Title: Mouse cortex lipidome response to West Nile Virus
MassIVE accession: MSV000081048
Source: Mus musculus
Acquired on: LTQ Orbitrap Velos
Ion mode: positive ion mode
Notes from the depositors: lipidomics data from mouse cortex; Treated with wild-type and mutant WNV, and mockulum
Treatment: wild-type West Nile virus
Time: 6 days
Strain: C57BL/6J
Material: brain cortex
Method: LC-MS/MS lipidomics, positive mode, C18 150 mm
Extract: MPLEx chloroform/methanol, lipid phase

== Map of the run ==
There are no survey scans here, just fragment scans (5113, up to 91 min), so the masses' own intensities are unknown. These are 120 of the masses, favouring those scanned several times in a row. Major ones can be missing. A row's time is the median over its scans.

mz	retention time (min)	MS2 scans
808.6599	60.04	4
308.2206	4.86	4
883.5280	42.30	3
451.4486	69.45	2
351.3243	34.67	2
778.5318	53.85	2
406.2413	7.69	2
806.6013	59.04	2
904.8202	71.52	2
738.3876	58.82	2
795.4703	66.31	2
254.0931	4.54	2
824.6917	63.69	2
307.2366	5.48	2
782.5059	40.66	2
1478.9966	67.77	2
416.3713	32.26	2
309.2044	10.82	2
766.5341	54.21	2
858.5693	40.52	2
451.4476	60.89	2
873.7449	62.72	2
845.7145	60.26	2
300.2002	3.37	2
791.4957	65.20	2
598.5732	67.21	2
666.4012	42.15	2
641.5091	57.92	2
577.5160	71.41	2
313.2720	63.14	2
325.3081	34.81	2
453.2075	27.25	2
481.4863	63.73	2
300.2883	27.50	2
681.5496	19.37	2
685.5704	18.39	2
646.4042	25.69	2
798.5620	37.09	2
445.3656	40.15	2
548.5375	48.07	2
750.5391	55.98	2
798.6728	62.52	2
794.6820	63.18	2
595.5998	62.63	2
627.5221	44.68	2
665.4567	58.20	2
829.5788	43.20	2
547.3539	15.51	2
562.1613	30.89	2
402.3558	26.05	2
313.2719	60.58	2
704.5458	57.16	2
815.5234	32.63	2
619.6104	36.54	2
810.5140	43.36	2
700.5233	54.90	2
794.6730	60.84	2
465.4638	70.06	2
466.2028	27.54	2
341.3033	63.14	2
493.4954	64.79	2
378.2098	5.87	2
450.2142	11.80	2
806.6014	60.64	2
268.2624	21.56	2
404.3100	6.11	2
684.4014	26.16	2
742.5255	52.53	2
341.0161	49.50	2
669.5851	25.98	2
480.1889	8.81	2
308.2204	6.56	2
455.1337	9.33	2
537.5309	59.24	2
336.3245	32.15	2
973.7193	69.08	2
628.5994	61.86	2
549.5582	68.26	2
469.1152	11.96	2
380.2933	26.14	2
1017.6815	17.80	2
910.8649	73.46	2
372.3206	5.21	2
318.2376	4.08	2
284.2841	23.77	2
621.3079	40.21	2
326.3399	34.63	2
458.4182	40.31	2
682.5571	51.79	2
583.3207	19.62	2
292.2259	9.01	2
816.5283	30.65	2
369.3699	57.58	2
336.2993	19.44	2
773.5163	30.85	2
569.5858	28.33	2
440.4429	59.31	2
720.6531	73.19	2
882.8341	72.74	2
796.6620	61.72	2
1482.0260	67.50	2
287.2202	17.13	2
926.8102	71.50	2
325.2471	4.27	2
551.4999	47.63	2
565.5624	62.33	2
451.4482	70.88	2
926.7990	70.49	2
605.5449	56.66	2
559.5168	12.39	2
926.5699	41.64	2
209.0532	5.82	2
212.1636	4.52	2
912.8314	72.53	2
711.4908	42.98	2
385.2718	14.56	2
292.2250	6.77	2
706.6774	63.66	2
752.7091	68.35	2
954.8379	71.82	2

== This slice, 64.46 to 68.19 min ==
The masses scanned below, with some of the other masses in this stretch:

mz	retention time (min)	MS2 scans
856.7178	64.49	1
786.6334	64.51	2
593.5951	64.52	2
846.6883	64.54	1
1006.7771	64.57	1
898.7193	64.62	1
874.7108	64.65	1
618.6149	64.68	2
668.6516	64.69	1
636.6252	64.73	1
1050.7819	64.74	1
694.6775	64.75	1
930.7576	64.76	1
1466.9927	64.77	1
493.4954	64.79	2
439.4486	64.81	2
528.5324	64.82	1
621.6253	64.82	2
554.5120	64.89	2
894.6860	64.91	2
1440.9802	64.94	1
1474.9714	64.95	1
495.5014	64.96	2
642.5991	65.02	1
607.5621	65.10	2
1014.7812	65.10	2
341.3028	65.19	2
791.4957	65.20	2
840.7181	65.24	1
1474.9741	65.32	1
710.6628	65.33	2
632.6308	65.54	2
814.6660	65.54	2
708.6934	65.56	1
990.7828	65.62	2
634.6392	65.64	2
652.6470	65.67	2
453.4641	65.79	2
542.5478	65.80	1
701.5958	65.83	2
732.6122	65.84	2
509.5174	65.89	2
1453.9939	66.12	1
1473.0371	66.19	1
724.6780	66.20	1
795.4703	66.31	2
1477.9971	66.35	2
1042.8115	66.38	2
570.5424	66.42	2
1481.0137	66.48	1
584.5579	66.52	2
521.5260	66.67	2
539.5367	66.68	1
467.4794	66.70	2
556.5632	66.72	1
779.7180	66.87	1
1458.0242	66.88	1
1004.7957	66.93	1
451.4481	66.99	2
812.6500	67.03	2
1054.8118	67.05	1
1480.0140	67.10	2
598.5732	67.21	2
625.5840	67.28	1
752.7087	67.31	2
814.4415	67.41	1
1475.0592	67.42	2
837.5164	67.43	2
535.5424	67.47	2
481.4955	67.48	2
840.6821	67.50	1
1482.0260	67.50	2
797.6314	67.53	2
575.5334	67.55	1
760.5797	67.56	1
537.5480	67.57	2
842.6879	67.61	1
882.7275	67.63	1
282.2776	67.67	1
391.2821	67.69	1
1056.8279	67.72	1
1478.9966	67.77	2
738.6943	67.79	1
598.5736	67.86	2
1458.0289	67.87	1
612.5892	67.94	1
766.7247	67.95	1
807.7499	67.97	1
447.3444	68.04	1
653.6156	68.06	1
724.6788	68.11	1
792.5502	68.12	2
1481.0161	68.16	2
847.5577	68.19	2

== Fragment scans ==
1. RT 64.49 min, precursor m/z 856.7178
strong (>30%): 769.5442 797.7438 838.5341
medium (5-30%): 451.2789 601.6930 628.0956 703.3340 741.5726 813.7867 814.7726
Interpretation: Ion formula probably C50H98NO9+. This ion alone may not settle the call.

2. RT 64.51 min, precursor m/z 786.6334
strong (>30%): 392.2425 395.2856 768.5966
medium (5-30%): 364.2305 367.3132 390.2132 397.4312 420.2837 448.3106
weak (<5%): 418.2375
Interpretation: Composition C45H89NO7P+; not identified further. This scan alone may not settle the call.

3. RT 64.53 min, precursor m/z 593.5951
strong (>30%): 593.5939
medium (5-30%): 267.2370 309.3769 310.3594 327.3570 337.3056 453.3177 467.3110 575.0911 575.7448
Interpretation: Composition C38H77N2O2+; not identified further. This scan alone may not settle the call.

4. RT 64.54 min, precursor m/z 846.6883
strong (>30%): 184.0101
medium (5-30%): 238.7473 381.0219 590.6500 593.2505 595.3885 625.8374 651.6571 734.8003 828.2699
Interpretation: Ion formula probably C48H97NO8P+. This scan alone may not settle the call.

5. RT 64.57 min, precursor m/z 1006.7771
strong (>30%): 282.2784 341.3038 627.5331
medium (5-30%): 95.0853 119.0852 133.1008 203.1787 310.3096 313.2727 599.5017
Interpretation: Ion formula probably C59H109NO9P+. Estimated probability 0.68.
Candidates for C59H108NO9P [M+H]+, with the chance of each:
  CCCCCC=CCC=CCC=CCC=CCCCC(=O)OC(COC(=O)CCCCCCCCCCCCCCCCC)COP(=O)(O)OCCNC(=O)CCCCCCCCCCCCCCC, p=0.25
  CCCCCC=CCC=CCC=CCC=CCCCC(=O)OCC(COP(=O)(O)OCCNC(=O)CCCCCCCCCCCCCCC)OC(=O)CCCCCCCCCCCCCCCCC, p=0.20
  something else, p=0.55
Peak assignments:
  m/z 627.5331 C41H71O4+
  m/z 599.5017 C39H67O4+
  m/z 341.3038 C21H41O3+
  m/z 313.2727 C19H37O3+
  m/z 310.3096 C20H40NO+
  m/z 282.2784 C18H36NO+
  m/z 203.1787 C15H23+
  m/z 133.1008 C10H13+
  m/z 119.0852 C9H11+
  m/z 95.0853 C7H11+

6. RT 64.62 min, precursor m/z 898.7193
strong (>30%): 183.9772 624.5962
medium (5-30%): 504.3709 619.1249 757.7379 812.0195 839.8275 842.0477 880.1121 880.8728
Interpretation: Ion formula probably C52H101NO8P+. This scan alone may not settle the call. Estimated probability 0.72.
Peak assignments:
  m/z 757.7379 C51H97O3+

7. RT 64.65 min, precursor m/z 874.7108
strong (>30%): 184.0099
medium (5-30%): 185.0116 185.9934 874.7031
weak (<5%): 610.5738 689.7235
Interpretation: Ion formula probably C50H99NO8P+. The selected precursor is its M+2 isotope peak.

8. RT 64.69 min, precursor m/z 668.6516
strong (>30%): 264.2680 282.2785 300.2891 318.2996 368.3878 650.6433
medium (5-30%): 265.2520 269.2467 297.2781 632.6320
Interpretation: Likely the lipid Cer 42:0;O3 (C42H85NO4, [M+H]+). Estimated probability 0.70.
Peak assignments:
  m/z 650.6433 C42H84NO3+ loss of H2O
  m/z 632.6320 C42H82NO2+ loss of 2 H2O
  m/z 368.3878 C24H50NO+
  m/z 318.2996 C18H40NO3+
  m/z 300.2891 C18H38NO2+
  m/z 297.2781 C19H37O2+
  m/z 282.2785 C18H36NO+
  m/z 269.2467 C17H33O2+
  m/z 265.2520 C18H33O+
  m/z 264.2680 C18H34N+

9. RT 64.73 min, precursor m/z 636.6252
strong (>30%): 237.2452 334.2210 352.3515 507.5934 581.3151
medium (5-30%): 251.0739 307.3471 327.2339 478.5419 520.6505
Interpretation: Ion formula probably C41H82NO3+. Much of the strong signal is not assigned to this ion.

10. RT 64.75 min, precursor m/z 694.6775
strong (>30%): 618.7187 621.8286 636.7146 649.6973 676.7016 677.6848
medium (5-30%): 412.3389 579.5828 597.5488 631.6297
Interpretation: Likely inorganic or metal-containing ion. Estimated probability 0.65.

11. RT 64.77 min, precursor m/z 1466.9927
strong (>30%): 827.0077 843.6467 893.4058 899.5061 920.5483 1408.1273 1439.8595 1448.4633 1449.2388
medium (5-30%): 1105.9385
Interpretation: Ion formula probably C81H144NO17P2+. The selected precursor is its M+2 isotope peak.

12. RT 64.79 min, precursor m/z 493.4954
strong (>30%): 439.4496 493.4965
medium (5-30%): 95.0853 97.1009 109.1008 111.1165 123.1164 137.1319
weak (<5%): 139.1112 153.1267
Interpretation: Precursor ion composition C33H65O2+; no structure assigned.
Peak assignments:
  m/z 493.4965 C33H65O2+ precursor
  m/z 439.4496 C29H59O2+ loss of C4H6
  m/z 153.1267 C10H17O+
  m/z 139.1112 C9H15O+
  m/z 137.1319 C10H17+
  m/z 123.1164 C9H15+
  m/z 111.1165 C8H15+
  m/z 109.1008 C8H13+
  m/z 97.1009 C7H13+
  m/z 95.0853 C7H11+

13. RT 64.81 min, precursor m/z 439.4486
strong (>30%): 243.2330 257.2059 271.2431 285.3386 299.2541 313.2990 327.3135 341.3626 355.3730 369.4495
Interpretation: Composition C29H59O2+; not identified further. This scan alone may not settle the call. Much of the strong signal is not assigned to this ion.

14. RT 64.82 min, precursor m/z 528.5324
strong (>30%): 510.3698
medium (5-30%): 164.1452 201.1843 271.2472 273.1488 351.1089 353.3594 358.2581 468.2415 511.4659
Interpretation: Ion formula probably C33H70NO3+. This scan alone may not settle the call.

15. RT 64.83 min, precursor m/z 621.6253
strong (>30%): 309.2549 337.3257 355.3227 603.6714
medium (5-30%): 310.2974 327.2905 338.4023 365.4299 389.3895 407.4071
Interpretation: Composition C40H81N2O2+; not identified further. This scan alone may not settle the call. Much of the strong signal is not assigned to this ion.

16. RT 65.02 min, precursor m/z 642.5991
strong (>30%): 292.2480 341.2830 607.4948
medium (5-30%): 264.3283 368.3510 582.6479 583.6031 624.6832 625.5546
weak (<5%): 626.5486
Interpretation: Composition C39H80NO5+; not identified further. Estimated probability 0.91.
Peak assignments:
  m/z 583.6031 C38H79O3+ loss of CHNO2
  m/z 368.3510 C23H46NO2+
  m/z 341.2830 C24H37O+
  m/z 292.2480 C15H34NO4+

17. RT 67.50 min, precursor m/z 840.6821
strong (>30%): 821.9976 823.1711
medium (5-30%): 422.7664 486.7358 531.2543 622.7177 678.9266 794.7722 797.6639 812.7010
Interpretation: Ion formula probably C49H95NO7P+. This scan alone may not settle the call.

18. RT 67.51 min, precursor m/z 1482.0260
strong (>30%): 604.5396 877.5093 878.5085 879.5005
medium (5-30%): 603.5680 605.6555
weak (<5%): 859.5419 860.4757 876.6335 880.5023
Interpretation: Ion formula probably C81H150NaO17P2+. The selected precursor is its M+2 isotope peak.

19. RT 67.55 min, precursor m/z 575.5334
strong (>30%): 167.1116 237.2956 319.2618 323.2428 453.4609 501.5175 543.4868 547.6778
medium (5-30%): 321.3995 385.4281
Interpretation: Ion formula probably C36H72NaO3+. This ion alone may not settle the call.

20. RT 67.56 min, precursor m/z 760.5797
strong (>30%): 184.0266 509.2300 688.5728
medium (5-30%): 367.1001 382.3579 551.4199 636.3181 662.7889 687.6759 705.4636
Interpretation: Ion formula probably C42H83NO8P+. This scan alone may not settle the call.

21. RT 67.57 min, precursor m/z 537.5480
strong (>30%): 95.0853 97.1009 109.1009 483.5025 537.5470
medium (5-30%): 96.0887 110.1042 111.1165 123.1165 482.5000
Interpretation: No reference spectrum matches. No confident formula. By mass alone: 123.1165 C9H15+, 111.1165 C8H15+, 109.1009 C8H13+, 97.1009 C7H13+, 95.0853 C7H11+.

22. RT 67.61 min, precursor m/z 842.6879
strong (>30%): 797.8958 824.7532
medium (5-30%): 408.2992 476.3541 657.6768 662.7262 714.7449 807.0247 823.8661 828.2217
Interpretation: Ion formula probably C49H95NO7P+. The selected precursor is its M+2 isotope peak.

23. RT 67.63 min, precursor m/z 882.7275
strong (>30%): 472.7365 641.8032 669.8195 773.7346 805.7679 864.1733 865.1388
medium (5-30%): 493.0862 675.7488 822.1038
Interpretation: Composition C59H96NO4+; not identified further. This scan alone may not settle the call.

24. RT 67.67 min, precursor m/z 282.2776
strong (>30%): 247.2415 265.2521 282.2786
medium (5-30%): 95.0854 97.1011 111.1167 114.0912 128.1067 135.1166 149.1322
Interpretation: A weak lead: FA 18:1 amide, C18H35NO, [M+H]+. Estimated probability 0.53.
Peak assignments:
  m/z 282.2786 C18H36NO+ precursor
  m/z 265.2521 C18H33O+ loss of NH3
  m/z 247.2415 C18H31+ loss of H2O + NH3
  m/z 149.1322 C11H17+
  m/z 135.1166 C10H15+
  m/z 128.1067 C7H14NO+
  m/z 114.0912 C6H12NO+
  m/z 111.1167 C8H15+
  m/z 97.1011 C7H13+
  m/z 95.0854 C7H11+

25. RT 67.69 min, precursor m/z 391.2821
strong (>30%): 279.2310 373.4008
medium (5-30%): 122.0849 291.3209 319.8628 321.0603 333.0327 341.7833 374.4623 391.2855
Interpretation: Ion formula probably C24H39O4+. This scan alone may not settle the call. Much of the strong signal is not assigned to this ion.

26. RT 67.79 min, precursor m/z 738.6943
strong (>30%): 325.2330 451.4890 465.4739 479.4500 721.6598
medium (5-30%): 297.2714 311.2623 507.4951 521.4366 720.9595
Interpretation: Ion formula probably C46H92NO5+.

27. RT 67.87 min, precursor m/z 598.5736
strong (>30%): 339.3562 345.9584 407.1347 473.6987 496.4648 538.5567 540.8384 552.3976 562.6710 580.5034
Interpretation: Ion formula probably C37H76NO4+.

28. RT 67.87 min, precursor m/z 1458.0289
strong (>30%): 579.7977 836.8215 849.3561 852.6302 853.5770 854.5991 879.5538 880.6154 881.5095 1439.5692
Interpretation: Ion formula probably C81H151O17P2+. This ion alone may not settle the call. Much of the strong signal is not assigned to this ion.

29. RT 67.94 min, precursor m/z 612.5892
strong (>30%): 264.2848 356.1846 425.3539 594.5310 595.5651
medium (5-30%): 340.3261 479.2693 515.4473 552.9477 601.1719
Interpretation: Ion formula probably C38H78NO4+.

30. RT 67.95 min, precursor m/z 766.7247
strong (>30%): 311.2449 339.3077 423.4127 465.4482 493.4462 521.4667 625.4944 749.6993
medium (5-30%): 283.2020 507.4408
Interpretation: Ion formula probably C48H96NO5+.

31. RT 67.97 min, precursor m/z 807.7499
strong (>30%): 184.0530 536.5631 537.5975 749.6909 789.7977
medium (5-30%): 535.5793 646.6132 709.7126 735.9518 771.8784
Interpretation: Ion formula probably C50H99N2O5+. This ion alone may not settle the call. Estimated probability 0.81.
Peak assignments:
  m/z 646.6132 C42H80NO3+
  m/z 537.5975 C37H77O+
  m/z 535.5793 C37H75O+

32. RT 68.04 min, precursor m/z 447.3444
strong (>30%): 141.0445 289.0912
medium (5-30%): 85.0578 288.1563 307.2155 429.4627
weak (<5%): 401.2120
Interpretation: Ion formula probably C28H47O4+. This scan alone may not settle the call. Much of the strong signal is not assigned to this ion.

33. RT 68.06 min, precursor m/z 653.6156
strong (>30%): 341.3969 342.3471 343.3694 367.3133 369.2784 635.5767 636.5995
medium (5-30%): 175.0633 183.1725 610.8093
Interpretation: Ion formula probably C40H81N2O4+. This ion alone may not settle the call.

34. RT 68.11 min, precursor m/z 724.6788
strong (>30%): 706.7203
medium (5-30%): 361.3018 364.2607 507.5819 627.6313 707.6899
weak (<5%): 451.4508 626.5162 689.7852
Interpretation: Ion formula probably C45H90NO5+. Much of the strong signal is not assigned to this ion.

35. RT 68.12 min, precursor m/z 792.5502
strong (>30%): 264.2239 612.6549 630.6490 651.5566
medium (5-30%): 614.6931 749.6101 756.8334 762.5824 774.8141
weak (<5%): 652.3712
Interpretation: Composition C45H79NO8P+; not identified further. This scan alone may not settle the call. Much of the strong signal is not assigned to this ion.

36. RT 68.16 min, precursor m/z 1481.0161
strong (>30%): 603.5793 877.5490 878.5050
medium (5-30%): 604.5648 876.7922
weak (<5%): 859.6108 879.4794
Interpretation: Ion formula probably C81H150NaO17P2+. The selected precursor is its M+1 isotope peak.

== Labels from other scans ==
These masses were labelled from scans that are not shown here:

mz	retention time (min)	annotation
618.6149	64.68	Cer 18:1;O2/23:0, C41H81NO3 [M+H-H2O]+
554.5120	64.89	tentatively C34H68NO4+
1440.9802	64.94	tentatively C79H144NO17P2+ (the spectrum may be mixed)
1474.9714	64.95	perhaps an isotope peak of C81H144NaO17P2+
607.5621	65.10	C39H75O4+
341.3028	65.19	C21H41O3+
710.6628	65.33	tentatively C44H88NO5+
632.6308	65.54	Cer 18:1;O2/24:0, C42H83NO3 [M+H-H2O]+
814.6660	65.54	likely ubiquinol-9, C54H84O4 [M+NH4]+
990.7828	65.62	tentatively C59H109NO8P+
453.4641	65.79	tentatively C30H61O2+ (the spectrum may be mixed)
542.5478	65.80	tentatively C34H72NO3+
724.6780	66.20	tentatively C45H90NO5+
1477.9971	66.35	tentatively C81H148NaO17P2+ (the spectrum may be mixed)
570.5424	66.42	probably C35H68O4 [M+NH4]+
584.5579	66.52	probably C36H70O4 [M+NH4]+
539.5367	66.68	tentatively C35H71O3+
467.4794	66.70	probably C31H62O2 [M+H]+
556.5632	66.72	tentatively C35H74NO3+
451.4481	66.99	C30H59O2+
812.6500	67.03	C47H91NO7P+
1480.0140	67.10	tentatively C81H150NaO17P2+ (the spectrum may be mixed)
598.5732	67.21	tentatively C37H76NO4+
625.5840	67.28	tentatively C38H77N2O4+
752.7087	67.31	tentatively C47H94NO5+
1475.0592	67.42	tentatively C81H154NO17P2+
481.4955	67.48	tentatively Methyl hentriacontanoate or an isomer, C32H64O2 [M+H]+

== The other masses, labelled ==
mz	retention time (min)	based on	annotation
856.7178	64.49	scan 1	tentatively C50H98NO9+
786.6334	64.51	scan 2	probably C45H89NO7P+
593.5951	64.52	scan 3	probably C38H77N2O2+
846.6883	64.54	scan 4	tentatively C48H97NO8P+
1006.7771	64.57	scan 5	tentatively C59H109NO9P+
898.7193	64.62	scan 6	tentatively C52H101NO8P+
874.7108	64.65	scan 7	perhaps an isotope peak of C50H99NO8P+
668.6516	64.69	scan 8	likely Cer 42:0;O3, C42H85NO4 [M+H]+
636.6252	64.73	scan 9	tentatively C41H82NO3+ (the spectrum may be mixed)
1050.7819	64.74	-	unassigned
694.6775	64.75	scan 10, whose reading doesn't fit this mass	unassigned
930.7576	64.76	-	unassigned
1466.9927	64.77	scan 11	perhaps an isotope peak of C81H144NO17P2+
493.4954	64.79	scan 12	C33H65O2+
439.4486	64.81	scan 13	probably C29H59O2+ (the spectrum may be mixed)
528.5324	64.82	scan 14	tentatively C33H70NO3+
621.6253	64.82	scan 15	probably C40H81N2O2+ (the spectrum may be mixed)
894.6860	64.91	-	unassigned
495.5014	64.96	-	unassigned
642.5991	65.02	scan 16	C39H80NO5+
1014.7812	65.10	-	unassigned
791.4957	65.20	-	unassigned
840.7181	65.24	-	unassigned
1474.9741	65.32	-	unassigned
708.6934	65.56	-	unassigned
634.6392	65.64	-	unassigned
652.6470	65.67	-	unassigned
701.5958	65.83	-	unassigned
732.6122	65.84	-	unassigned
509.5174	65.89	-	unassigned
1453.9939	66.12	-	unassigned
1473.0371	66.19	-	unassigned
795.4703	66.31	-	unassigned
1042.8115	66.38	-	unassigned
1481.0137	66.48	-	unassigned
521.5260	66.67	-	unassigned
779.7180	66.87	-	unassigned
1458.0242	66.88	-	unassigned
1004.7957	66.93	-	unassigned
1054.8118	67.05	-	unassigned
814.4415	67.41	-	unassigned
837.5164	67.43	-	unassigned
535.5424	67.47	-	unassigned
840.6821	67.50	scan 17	tentatively C49H95NO7P+
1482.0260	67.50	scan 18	perhaps an isotope peak of C81H150NaO17P2+
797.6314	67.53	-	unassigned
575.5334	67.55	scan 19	tentatively C36H72NaO3+
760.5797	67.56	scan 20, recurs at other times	tentatively C42H83NO8P+ (perhaps background, or a peak's tail)
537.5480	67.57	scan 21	unassigned
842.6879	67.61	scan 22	perhaps an isotope peak of C49H95NO7P+
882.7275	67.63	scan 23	probably C59H96NO4+
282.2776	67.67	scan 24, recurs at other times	tentatively FA 18:1 amide, C18H35NO [M+H]+, usually a lab contaminant (perhaps background, or a peak's tail)
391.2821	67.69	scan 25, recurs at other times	tentatively C24H39O4+ (the spectrum may be mixed) (perhaps background, or a peak's tail)
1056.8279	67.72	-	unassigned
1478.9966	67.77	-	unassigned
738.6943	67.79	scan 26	tentatively C46H92NO5+
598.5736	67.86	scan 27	tentatively C37H76NO4+
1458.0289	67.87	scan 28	tentatively C81H151O17P2+ (the spectrum may be mixed)
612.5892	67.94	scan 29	tentatively C38H78NO4+
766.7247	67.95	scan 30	tentatively C48H96NO5+
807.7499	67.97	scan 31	tentatively C50H99N2O5+
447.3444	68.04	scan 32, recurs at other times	tentatively C28H47O4+ (the spectrum may be mixed) (perhaps background, or a peak's tail)
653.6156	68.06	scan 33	tentatively C40H81N2O4+
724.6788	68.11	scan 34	tentatively C45H90NO5+ (the spectrum may be mixed)
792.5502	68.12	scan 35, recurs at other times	probably C45H79NO8P+ (the spectrum may be mixed) (perhaps background, or a peak's tail)
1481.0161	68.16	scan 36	perhaps an isotope peak of C81H150NaO17P2+
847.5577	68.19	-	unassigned